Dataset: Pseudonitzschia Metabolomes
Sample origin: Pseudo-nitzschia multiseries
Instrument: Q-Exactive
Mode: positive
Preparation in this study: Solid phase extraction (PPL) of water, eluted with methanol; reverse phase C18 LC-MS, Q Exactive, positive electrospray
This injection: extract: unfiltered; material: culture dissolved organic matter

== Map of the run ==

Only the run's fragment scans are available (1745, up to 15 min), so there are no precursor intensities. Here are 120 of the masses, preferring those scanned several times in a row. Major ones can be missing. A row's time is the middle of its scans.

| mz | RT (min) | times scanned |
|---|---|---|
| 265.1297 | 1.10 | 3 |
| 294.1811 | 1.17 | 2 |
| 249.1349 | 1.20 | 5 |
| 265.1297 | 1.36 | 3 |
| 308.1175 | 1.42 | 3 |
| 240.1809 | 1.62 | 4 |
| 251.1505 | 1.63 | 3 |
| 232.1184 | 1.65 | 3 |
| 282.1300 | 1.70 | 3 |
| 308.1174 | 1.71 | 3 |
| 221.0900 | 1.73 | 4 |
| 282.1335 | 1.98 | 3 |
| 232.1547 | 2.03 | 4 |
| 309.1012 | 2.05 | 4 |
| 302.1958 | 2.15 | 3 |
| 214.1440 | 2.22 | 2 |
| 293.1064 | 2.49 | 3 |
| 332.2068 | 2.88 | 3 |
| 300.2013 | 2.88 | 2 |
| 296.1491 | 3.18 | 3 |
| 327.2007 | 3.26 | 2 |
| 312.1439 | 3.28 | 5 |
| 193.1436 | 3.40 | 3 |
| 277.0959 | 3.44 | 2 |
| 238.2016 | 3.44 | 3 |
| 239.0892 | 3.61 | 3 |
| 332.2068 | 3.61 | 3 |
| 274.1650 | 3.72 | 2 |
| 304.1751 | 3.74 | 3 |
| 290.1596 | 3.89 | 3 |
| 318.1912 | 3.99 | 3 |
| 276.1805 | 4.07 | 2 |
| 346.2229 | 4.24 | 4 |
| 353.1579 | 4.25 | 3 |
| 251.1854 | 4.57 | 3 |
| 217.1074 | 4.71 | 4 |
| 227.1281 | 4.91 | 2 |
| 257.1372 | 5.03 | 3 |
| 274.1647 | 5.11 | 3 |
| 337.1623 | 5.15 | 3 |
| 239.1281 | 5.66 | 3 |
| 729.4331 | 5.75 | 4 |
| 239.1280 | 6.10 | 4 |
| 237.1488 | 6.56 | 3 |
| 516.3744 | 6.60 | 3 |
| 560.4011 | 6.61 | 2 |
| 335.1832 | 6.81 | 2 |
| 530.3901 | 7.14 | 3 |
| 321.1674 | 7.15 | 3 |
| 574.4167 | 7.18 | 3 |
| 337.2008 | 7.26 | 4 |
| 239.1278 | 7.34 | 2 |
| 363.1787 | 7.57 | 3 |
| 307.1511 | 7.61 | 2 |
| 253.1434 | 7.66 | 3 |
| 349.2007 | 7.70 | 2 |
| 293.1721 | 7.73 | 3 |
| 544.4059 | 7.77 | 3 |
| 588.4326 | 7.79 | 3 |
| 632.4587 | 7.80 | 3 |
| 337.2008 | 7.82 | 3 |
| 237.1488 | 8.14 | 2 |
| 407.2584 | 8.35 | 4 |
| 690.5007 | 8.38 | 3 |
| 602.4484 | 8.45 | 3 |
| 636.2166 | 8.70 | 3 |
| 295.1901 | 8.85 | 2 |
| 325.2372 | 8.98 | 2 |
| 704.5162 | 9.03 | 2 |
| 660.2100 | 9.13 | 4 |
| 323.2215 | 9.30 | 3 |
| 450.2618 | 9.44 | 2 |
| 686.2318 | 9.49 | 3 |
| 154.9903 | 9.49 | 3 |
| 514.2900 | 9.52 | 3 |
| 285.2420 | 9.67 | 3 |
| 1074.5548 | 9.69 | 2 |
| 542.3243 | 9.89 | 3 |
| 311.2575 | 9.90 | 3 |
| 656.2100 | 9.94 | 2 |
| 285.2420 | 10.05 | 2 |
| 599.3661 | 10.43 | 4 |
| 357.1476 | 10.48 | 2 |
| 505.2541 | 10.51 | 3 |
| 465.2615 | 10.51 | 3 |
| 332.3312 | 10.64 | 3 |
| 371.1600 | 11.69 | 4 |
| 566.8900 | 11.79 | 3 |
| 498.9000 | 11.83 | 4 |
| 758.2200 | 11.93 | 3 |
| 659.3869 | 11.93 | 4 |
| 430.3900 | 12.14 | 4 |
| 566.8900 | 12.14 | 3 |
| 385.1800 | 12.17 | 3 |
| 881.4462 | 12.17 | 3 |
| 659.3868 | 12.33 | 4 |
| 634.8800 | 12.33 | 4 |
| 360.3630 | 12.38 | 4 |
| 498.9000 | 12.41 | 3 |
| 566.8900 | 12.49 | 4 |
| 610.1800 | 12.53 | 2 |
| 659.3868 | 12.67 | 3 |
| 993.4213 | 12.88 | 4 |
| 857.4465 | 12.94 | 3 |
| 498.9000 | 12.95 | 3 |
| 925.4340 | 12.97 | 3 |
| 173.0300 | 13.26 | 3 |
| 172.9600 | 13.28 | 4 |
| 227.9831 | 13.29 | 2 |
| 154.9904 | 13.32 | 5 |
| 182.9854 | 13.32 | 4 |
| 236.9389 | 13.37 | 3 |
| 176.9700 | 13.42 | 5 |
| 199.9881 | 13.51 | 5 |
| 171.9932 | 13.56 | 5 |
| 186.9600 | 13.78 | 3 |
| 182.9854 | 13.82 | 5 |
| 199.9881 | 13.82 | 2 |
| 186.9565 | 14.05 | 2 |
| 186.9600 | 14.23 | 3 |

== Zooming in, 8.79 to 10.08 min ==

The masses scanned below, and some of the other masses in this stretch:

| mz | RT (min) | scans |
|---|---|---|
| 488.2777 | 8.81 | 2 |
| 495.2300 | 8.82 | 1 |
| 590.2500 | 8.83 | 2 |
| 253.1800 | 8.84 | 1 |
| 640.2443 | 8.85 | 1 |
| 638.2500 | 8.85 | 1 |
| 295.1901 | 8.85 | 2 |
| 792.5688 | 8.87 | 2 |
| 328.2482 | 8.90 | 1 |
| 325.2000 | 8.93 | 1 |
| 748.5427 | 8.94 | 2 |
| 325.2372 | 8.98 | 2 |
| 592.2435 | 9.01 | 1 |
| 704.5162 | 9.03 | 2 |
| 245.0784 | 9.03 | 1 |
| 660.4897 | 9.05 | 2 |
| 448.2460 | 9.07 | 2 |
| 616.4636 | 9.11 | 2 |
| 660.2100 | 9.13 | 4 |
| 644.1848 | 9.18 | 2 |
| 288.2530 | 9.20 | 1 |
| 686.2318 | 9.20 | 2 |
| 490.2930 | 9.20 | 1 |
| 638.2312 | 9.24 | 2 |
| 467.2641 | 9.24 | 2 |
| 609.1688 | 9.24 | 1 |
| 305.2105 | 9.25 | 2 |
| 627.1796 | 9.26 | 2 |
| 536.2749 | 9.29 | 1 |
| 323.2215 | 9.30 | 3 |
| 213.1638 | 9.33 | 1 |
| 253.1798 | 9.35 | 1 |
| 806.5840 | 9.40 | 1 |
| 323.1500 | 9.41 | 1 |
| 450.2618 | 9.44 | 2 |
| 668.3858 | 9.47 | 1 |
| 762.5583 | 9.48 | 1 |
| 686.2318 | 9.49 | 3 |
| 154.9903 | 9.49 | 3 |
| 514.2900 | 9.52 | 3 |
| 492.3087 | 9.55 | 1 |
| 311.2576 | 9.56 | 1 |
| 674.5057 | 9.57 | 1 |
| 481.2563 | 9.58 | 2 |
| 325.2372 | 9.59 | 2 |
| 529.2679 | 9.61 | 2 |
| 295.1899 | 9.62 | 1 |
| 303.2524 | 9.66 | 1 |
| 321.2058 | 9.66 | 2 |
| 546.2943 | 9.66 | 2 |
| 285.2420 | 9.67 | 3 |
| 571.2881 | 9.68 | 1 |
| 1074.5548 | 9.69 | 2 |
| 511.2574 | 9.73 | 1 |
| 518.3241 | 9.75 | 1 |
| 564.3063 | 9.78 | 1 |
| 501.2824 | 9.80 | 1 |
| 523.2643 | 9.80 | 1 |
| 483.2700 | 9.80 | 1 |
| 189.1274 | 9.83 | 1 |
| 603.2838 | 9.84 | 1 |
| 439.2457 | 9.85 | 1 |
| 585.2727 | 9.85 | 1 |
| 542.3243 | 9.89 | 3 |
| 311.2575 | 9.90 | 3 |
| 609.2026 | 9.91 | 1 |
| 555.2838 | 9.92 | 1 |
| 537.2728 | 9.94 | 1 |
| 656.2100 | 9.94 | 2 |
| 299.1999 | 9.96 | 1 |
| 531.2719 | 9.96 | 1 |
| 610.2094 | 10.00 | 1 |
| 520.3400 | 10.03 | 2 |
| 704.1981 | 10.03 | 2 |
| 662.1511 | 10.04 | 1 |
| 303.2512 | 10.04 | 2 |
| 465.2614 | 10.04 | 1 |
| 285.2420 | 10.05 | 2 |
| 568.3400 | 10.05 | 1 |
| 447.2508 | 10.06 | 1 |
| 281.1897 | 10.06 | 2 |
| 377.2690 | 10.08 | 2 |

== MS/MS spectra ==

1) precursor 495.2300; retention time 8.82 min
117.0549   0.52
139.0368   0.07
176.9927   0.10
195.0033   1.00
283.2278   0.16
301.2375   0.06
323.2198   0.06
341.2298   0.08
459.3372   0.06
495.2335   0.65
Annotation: A weak lead: LPG 14:0;O, C20H41O10P, [M+Na]+. (p = 0.76).
Peak assignments: 495.2335 C20H41NaO10P+ precursor | 341.2298 C17H34NaO5+ | 323.2198 C17H32NaO4+ | 301.2375 C17H33O4+ | 283.2278 C17H31O3+ | 195.0033 C3H9NaO6P+ | 176.9927 C3H7NaO5P+ | 139.0368 C5H8NaO3+ | 117.0549 C5H9O3+

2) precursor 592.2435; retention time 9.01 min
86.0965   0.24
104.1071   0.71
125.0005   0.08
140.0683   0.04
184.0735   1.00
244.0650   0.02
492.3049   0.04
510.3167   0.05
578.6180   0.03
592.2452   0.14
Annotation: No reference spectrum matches. No formula scored well. Fragments with one fitting formula: 104.1071 C5H14NO+, 86.0965 C5H12N+.

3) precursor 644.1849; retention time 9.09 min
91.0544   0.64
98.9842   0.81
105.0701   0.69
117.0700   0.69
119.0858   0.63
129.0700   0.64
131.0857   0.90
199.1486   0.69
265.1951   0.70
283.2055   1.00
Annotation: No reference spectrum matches. No formula scored well. Fragments with one fitting formula: 131.0857 C10H11+, 129.0700 C10H9+, 119.0858 C9H11+, 117.0700 C9H9+, 105.0701 C8H9+, 91.0544 C7H7+.

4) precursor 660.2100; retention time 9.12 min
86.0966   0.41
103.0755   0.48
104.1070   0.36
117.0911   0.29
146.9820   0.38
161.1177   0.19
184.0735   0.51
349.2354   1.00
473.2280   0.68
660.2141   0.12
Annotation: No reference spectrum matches. No formula scored well. Fragments with one fitting formula: 161.1177 C8H17O3+, 117.0911 C6H13O2+, 104.1070 C5H14NO+, 103.0755 C5H11O2+, 86.0966 C5H12N+.

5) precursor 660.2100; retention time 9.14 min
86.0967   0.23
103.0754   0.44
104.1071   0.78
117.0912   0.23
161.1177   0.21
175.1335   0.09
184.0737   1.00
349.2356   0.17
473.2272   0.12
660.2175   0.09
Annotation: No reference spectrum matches. No formula scored well. Fragments with one fitting formula: 161.1177 C8H17O3+, 117.0912 C6H13O2+, 104.1071 C5H14NO+, 103.0754 C5H11O2+, 86.0967 C5H12N+.

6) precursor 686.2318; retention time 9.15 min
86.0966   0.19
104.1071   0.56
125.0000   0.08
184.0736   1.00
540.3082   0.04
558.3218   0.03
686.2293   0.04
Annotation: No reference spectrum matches. No formula scored well. Fragments with one fitting formula: 104.1071 C5H14NO+, 86.0966 C5H12N+.

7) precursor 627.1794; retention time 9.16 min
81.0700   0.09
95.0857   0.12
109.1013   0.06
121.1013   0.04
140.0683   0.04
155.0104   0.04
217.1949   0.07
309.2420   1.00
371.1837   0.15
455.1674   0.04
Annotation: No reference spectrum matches. Candidate ion formulas, none certain: C23H36N2O16P+ 0.12. Fragments with one fitting formula: 109.1013 C8H13+, 95.0857 C7H11+, 81.0700 C6H9+.

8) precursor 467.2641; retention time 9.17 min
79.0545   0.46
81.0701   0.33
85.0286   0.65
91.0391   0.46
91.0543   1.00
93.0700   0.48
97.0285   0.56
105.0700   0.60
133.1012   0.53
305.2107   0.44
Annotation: Likely the lipid MGMG 16:4 (C25H40O9, [M+H-H2O]+). (p = 0.78).
Peak assignments: 305.2107 C19H29O3+ | 133.1012 C10H13+ | 105.0700 C8H9+ | 97.0285 C5H5O2+ | 93.0700 C7H9+ | 91.0543 C7H7+ | 91.0391 C3H7O3+ | 85.0286 C4H5O2+ | 81.0701 C6H9+ | 79.0545 C6H7+

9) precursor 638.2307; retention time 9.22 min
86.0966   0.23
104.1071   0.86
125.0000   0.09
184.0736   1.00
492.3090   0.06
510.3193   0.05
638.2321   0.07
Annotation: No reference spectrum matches. No formula scored well. Fragments with one fitting formula: 104.1071 C5H14NO+, 86.0966 C5H12N+.

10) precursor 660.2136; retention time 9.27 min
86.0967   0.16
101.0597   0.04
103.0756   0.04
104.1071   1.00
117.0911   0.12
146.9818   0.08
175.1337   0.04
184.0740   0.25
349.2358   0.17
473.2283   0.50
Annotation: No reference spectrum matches. No formula scored well. Fragments with one fitting formula: 117.0911 C6H13O2+, 104.1071 C5H14NO+, 86.0967 C5H12N+.

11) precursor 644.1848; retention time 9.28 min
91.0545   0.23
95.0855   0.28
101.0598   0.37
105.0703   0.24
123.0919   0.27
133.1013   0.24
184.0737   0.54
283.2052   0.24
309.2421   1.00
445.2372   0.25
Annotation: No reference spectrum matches. No formula scored well. Fragments with one fitting formula: 133.1013 C10H13+, 123.0919 C7H11N2+, 105.0703 C8H9+, 101.0598 C5H9O2+, 95.0855 C7H11+, 91.0545 C7H7+.

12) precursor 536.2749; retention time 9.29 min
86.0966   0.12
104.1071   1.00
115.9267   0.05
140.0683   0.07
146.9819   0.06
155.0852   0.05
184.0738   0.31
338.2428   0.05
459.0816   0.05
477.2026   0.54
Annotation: A weak lead: LPC 18:5, C26H44NO7P, [M+Na]+. (p = 0.54).
Peak assignments: 477.2026 C23H35NaO7P+ (C3H9N lost) | 155.0852 C12H11+ | 146.9819 C2H5NaO4P+ | 140.0683 C5H11NNaO2+ | 104.1071 C5H14NO+ | 86.0966 C5H12N+

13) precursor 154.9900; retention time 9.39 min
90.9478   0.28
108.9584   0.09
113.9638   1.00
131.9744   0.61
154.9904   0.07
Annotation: Likely inorganic or metal-containing ion. (p = 0.80)

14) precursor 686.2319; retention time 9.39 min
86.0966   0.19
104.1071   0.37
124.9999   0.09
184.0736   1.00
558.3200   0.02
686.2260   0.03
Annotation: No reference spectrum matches. No formula scored well. Fragments with one fitting formula: 104.1071 C5H14NO+, 86.0966 C5H12N+.

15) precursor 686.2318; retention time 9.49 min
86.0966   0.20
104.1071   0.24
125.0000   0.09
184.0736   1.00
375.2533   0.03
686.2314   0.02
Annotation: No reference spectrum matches. No formula scored well. Fragments with one fitting formula: 104.1071 C5H14NO+, 86.0966 C5H12N+.

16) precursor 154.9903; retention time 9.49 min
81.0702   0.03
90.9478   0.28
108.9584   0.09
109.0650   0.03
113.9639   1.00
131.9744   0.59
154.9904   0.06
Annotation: Likely iron adduct ion: FeC4H7N2O+. (p = 0.92)

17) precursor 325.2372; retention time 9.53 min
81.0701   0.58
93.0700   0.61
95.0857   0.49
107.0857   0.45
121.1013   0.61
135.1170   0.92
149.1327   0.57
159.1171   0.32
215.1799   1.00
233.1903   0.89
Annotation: Likely the lipid MG 16:3 (C19H32O4, [M+H]+). (p = 0.88).
Peak assignments: 233.1903 C16H25O+ (C3H8O3 lost) | 215.1799 C16H23+ | 159.1171 C12H15+ | 149.1327 C11H17+ | 135.1170 C10H15+ | 121.1013 C9H13+ | 107.0857 C8H11+ | 95.0857 C7H11+ | 93.0700 C7H9+ | 81.0701 C6H9+

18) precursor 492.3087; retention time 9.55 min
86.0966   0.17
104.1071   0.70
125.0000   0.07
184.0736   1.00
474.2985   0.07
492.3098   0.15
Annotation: LPC 16:2, C24H46NO7P, [M+H]+; lysophosphatidylcholine by its class-specific fragments. The chain is known only by its carbons and double bonds.
Peak assignments: 492.3098 C24H47NO7P+ precursor | 474.2985 C24H45NO6P+ (H2O lost) | 184.0736 C5H15NO4P+ | 125.0000 C2H6O4P+ | 104.1071 C5H14NO+ | 86.0966 C5H12N+

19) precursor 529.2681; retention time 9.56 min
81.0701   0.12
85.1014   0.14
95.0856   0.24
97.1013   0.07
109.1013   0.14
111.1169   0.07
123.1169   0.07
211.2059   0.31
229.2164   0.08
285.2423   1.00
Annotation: Likely the lipid SQMG 14:0 (C23H44O11S, [M+H]+). (p = 0.83).
Peak assignments: 285.2423 C17H33O3+ | 229.2164 C14H29O2+ | 211.2059 C14H27O+ | 123.1169 C9H15+ | 111.1169 C8H15+ | 109.1013 C8H13+ | 97.1013 C7H13+ | 95.0856 C7H11+ | 85.1014 C6H13+ | 81.0701 C6H9+

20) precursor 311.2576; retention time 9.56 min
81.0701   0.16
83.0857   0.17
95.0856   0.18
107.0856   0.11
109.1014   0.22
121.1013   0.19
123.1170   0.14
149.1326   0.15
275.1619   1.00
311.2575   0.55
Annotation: Tentative composition C19H35O3+. (p = 0.86).
Peak assignments: 311.2575 C19H35O3+ precursor | 149.1326 C11H17+ | 123.1170 C9H15+ | 121.1013 C9H13+ | 109.1014 C8H13+ | 107.0856 C8H11+ | 95.0856 C7H11+ | 83.0857 C6H11+ | 81.0701 C6H9+

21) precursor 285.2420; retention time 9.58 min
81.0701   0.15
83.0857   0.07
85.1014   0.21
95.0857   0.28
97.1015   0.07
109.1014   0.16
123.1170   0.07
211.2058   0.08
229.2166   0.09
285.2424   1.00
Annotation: Ion formula C17H33O3+; adduct and structure open. (p = 1.00).
Peak assignments: 285.2424 C17H33O3+ precursor | 229.2166 C14H29O2+ (C3H4O lost) | 211.2058 C14H27O+ (C3H6O2 lost) | 123.1170 C9H15+ | 109.1014 C8H13+ | 97.1015 C7H13+ | 95.0857 C7H11+ | 85.1014 C6H13+ | 83.0857 C6H11+ | 81.0701 C6H9+

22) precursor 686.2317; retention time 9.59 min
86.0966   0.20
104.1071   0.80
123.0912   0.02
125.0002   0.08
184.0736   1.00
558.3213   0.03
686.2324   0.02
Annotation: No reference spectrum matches. No formula scored well. Fragments with one fitting formula: 104.1071 C5H14NO+, 86.0966 C5H12N+.

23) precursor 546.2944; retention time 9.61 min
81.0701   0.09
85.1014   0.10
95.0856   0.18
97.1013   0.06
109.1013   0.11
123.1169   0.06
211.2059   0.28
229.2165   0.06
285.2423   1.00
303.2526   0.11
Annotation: Comes out with scan 19, and the two masses fit one molecule, C23H44O11S, as [M+H]+ there and [M+NH4]+ here. A weak lead: SQMG 14:0, C23H44O11S, [M+NH4]+. (p = 0.67).
Peak assignments: 303.2526 C17H35O4+ | 285.2423 C17H33O3+ | 229.2165 C14H29O2+ | 211.2059 C14H27O+ | 123.1169 C9H15+ | 109.1013 C8H13+ | 97.1013 C7H13+ | 95.0856 C7H11+ | 85.1014 C6H13+ | 81.0701 C6H9+

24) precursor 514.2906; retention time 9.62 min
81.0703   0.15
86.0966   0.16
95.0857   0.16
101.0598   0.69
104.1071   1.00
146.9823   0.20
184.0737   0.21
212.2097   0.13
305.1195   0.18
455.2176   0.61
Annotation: Appears at about the same time as scan 18, and the two masses fit one molecule, C24H46NO7P, as [M+H]+ there and [M+Na]+ here. Likely the lipid LPC 16:2 (C24H46NO7P, [M+Na]+). (p = 0.75).
Peak assignments: 455.2176 C21H37NaO7P+ (C3H9N lost) | 146.9823 C2H5NaO4P+ | 104.1071 C5H14NO+ | 101.0598 C5H9O2+ | 95.0857 C7H11+ | 86.0966 C5H12N+ | 81.0703 C6H9+

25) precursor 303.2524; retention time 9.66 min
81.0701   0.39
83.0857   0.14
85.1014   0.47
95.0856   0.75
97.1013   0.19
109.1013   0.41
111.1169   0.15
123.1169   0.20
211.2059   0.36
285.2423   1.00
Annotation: Level 3: C17H34O4 | [M+H]+ | MG 14:0 or isomer. Class: monoacylglycerol.
Peak assignments: 285.2423 C17H33O3+ (H2O lost) | 211.2059 C14H27O+ (C3H8O3 lost) | 123.1169 C9H15+ | 111.1169 C8H15+ | 109.1013 C8H13+ | 97.1013 C7H13+ | 95.0856 C7H11+ | 85.1014 C6H13+ | 83.0857 C6H11+ | 81.0701 C6H9+

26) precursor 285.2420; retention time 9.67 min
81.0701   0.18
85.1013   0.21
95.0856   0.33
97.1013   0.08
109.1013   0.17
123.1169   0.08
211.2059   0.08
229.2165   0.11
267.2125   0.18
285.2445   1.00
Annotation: Appears at about the same time as scan 25, and the two masses fit one molecule, C17H34O4, as [M+H]+ there and [M+H-H2O]+ here. A weak lead: MG 14:0, C17H34O4, [M+H-H2O]+. (p = 0.65).
Peak assignments: 285.2445 C17H33O3+ precursor | 229.2165 C14H29O2+ (C3H4O lost) | 211.2059 C14H27O+ (C3H6O2 lost) | 123.1169 C9H15+ | 109.1013 C8H13+ | 97.1013 C7H13+ | 95.0856 C7H11+ | 85.1013 C6H13+ | 81.0701 C6H9+

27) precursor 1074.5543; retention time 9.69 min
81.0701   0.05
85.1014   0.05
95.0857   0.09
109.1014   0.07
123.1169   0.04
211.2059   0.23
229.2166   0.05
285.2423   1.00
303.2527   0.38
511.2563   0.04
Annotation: Appears at about the same time as scan 19, and the two masses fit one molecule, C23H44O11S, as [M+H]+ there and [2M+NH4]+ here. Likely the lipid SQMG 14:0 (C23H44O11S, [2M+NH4]+). This ion alone may not settle the call. (p = 0.77).
Peak assignments: 303.2527 C17H35O4+ | 285.2423 C17H33O3+ | 229.2166 C14H29O2+ | 211.2059 C14H27O+ | 109.1014 C8H13+ | 95.0857 C7H11+ | 85.1014 C6H13+ | 81.0701 C6H9+

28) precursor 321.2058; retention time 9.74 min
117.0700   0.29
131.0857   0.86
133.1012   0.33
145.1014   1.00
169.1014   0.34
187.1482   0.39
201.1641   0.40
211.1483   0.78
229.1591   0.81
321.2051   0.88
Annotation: Likely formula C19H28O4 ([M+H]+, ion C19H29O4+). (p = 0.80).
Peak assignments: 321.2051 C19H29O4+ precursor | 229.1591 C16H21O+ (C3H8O3 lost) | 211.1483 C16H19+ | 201.1641 C15H21+ | 187.1482 C14H19+ | 169.1014 C13H13+ | 145.1014 C11H13+ | 133.1012 C10H13+ | 131.0857 C10H11+ | 117.0700 C9H9+

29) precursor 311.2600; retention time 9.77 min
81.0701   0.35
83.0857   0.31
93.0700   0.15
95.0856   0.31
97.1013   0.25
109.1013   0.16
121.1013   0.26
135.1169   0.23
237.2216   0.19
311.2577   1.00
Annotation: Ion formula C19H35O3+; adduct and structure open. (p = 1.00). Likely class: Glycerolipids.
Peak assignments: 311.2577 C19H35O3+ precursor | 237.2216 C16H29O+ (C3H6O2 lost) | 135.1169 C10H15+ | 121.1013 C9H13+ | 109.1013 C8H13+ | 97.1013 C7H13+ | 95.0856 C7H11+ | 93.0700 C7H9+ | 83.0857 C6H11+ | 81.0701 C6H9+

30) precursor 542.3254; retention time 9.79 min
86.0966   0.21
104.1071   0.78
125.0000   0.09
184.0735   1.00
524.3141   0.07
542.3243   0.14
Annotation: LPC 20:5, C28H48NO7P, [M+H]+; lysophosphatidylcholine by its class-specific fragments.
Peak assignments: 542.3243 C28H49NO7P+ precursor | 524.3141 C28H47NO6P+ (H2O lost) | 184.0735 C5H15NO4P+ | 125.0000 C2H6O4P+ | 104.1071 C5H14NO+ | 86.0966 C5H12N+

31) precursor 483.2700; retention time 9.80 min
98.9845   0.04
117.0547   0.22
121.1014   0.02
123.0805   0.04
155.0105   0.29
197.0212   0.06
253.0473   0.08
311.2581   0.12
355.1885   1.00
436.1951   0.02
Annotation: Tentative composition C24H39N2O8+. (p = 0.51).
Peak assignments: 355.1885 C17H27N2O6+ | 311.2581 C19H35O3+ | 117.0547 C5H9O3+

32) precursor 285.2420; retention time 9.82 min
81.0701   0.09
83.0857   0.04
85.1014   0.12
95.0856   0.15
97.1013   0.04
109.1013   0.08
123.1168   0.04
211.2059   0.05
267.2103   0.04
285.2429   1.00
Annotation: Appears at about the same time as scan 25, and together they fit one molecule, C17H34O4, as [M+H]+ there and [M+H-H2O]+ here. That would make the ion C17H33O3+.
Peak assignments: 285.2429 C17H33O3+ precursor | 211.2059 C14H27O+ (C3H6O2 lost) | 123.1168 C9H15+ | 109.1013 C8H13+ | 97.1013 C7H13+ | 95.0856 C7H11+ | 85.1014 C6H13+ | 83.0857 C6H11+ | 81.0701 C6H9+

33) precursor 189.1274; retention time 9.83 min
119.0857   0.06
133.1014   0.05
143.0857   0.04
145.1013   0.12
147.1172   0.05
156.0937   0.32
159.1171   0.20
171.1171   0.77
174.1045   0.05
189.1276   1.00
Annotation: Ion formula C13H17O+; adduct and structure open. (p = 1.00).
Peak assignments: 189.1276 C13H17O+ precursor | 171.1171 C13H15+ (H2O lost) | 159.1171 C12H15+ (CH2O lost) | 156.0937 C12H12+• | 147.1172 C11H15+ (C2H2O lost) | 145.1013 C11H13+ (C2H4O lost) | 143.0857 C11H11+ (C2H6O lost) | 133.1014 C10H13+ (C3H4O lost) | 119.0857 C9H11+ (C4H6O lost)

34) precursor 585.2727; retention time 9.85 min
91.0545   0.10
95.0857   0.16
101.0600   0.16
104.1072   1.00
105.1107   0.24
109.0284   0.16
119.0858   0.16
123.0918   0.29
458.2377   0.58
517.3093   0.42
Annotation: Tentative composition C29H45O10S+. This ion alone may not settle the call. Some main peaks are unassigned, so the spectrum may be mixed.

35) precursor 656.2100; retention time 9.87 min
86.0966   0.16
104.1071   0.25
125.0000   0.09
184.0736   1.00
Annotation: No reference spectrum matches. No formula scored well. Fragments with one fitting formula: 104.1071 C5H14NO+, 86.0966 C5H12N+.

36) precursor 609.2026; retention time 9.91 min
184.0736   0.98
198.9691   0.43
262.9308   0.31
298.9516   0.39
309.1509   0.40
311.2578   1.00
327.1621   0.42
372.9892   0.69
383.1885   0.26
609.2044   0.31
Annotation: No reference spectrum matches. Candidate ion formulas, none certain: C19H38N4O16P+ 0.27.

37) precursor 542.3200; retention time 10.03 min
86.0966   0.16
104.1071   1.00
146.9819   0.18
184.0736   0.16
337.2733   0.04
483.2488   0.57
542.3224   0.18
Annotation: Likely formula C26H50NO7P ([M+Na]+, ion C26H50NNaO7P+). (p = 0.99). Likely class: Glycerophospholipids.
Peak assignments: 542.3224 C26H50NNaO7P+ precursor | 483.2488 C23H41NaO7P+ (C3H9N lost) | 146.9819 C2H5NaO4P+ | 104.1071 C5H14NO+ | 86.0966 C5H12N+

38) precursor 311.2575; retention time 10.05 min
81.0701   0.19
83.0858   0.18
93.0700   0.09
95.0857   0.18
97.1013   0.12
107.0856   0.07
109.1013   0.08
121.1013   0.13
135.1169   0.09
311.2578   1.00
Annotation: Ion formula C19H35O3+; adduct and structure open. (p = 1.00). Likely class: Glycerolipids.
Peak assignments: 311.2578 C19H35O3+ precursor | 135.1169 C10H15+ | 121.1013 C9H13+ | 109.1013 C8H13+ | 107.0856 C8H11+ | 97.1013 C7H13+ | 95.0857 C7H11+ | 93.0700 C7H9+ | 83.0858 C6H11+ | 81.0701 C6H9+

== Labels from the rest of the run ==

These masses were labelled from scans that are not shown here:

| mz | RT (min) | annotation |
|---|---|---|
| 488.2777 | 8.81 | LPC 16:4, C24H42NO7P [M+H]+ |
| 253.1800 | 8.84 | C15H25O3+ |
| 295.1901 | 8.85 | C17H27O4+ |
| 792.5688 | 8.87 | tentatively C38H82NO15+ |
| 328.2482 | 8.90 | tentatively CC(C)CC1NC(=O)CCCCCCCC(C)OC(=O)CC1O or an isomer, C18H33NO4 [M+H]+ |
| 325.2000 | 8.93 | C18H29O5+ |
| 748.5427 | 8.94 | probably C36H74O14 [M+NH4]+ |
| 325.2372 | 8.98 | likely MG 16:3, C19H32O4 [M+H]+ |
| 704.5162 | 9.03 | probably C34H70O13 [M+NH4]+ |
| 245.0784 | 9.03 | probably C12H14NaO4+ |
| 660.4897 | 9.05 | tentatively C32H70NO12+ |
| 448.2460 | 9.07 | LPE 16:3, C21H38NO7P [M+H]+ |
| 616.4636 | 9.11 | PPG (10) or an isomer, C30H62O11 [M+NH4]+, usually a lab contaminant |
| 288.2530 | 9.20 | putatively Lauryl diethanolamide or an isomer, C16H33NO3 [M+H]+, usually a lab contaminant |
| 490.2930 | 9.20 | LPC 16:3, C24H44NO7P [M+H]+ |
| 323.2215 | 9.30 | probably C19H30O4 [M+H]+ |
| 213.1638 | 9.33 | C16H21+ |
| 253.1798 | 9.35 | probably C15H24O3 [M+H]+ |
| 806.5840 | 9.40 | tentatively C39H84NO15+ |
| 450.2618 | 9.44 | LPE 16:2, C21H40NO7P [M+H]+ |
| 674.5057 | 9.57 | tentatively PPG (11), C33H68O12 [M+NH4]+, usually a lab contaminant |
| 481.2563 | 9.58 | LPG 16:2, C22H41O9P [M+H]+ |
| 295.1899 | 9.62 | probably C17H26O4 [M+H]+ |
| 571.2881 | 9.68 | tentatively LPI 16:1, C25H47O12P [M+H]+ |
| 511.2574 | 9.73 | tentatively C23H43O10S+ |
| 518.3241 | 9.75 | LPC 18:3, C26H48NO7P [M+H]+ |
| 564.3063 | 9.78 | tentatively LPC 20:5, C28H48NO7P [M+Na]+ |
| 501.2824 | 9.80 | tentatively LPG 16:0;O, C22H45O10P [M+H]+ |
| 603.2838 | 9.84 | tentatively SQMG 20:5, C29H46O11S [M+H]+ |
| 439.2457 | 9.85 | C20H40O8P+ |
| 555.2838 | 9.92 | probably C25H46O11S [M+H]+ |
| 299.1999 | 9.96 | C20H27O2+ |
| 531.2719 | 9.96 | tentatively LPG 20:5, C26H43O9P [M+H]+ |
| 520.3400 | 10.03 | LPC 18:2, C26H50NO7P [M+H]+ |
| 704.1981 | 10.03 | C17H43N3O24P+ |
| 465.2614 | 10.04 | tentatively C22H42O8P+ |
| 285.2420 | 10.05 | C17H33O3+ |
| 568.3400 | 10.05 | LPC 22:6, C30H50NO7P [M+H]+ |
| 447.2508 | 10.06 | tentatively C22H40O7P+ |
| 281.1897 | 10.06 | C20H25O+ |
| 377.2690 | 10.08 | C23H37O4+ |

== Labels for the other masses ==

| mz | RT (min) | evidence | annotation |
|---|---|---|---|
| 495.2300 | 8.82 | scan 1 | tentatively LPG 14:0;O, C20H41O10P [M+Na]+ |
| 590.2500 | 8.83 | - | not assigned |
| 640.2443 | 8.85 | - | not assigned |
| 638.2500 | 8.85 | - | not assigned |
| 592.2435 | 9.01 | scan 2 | not assigned |
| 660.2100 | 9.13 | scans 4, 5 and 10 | not assigned |
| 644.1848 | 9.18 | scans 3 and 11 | not assigned |
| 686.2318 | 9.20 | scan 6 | not assigned |
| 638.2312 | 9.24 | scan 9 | not assigned |
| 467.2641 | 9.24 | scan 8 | likely MGMG 16:4, C25H40O9 [M+H-H2O]+ |
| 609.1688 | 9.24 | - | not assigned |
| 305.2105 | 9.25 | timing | probably [M+H-H2O]+ of the molecule that gives 323.2215 (C19H30O4) |
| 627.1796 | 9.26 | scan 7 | not assigned |
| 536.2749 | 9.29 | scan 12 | tentatively LPC 18:5, C26H44NO7P [M+Na]+ |
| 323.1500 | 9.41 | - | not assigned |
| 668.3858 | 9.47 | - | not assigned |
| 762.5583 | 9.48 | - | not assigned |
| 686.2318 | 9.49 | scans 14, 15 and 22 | not assigned |
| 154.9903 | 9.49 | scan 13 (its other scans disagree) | probably an inorganic or metal-containing ion |
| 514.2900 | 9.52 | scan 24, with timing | probably [M+Na]+ of the molecule that gives 492.3087 (LPC 16:2) |
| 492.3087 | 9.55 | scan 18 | LPC 16:2, C24H46NO7P [M+H]+ |
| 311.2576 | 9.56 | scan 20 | tentatively C19H35O3+ |
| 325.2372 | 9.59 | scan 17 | likely MG 16:3, C19H32O4 [M+H]+ |
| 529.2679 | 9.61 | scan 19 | likely SQMG 14:0, C23H44O11S [M+H]+ |
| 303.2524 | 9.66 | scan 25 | tentatively MG 14:0 or an isomer, C17H34O4 [M+H]+ |
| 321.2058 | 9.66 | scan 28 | probably C19H28O4 [M+H]+ |
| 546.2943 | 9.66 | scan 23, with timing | probably [M+NH4]+ of the molecule that gives 529.2679 (likely SQMG 14:0) |
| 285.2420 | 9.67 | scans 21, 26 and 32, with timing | probably [M+H-H2O]+ of the molecule that gives 303.2524 (tentatively MG 14:0 or an isomer) |
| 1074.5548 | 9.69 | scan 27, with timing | probably [2M+NH4]+ of the molecule that gives 529.2679 (likely SQMG 14:0) |
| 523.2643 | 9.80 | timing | probably [M+Na]+ of the molecule that gives 501.2824 (tentatively LPG 16:0;O) |
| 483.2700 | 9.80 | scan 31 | tentatively C24H39N2O8+ |
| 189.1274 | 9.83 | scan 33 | C13H17O+ |
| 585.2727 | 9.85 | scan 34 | tentatively C29H45O10S+ (the spectrum may be mixed) |
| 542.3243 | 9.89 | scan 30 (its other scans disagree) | LPC 20:5, C28H48NO7P [M+H]+ |
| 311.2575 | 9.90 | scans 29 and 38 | C19H35O3+ |
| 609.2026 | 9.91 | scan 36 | not assigned |
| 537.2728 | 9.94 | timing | probably [M+H-H2O]+ of the molecule that gives 555.2838 (C25H46O11S) |
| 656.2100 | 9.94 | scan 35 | not assigned |
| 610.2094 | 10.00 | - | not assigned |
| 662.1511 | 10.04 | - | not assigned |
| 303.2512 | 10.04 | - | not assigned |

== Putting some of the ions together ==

- At 9.30 min, 2 masses probably come from one molecule, C19H30O4: 323.2215 [M+H]+ and 305.2105 [M+H-H2O]+.
- At 9.55 min, 2 masses probably come from one molecule, LPC 16:2 (C24H46NO7P): 492.3087 [M+H]+ and 514.2900 [M+Na]+.
- At 9.61 min, 3 masses probably come from one molecule, likely SQMG 14:0 (C23H44O11S): 529.2679 [M+H]+, 546.2943 [M+NH4]+ and 1074.5548 [2M+NH4]+.
- At 9.66 min, 2 masses probably come from one molecule, tentatively MG 14:0 or an isomer (C17H34O4): 303.2524 [M+H]+ and 285.2420 [M+H-H2O]+.
- At 9.80 min, 2 masses probably come from one molecule, tentatively LPG 16:0;O (C22H45O10P): 501.2824 [M+H]+ and 523.2643 [M+Na]+.
- At 9.92 min, 2 masses probably come from one molecule, C25H46O11S: 555.2838 [M+H]+ and 537.2728 [M+H-H2O]+.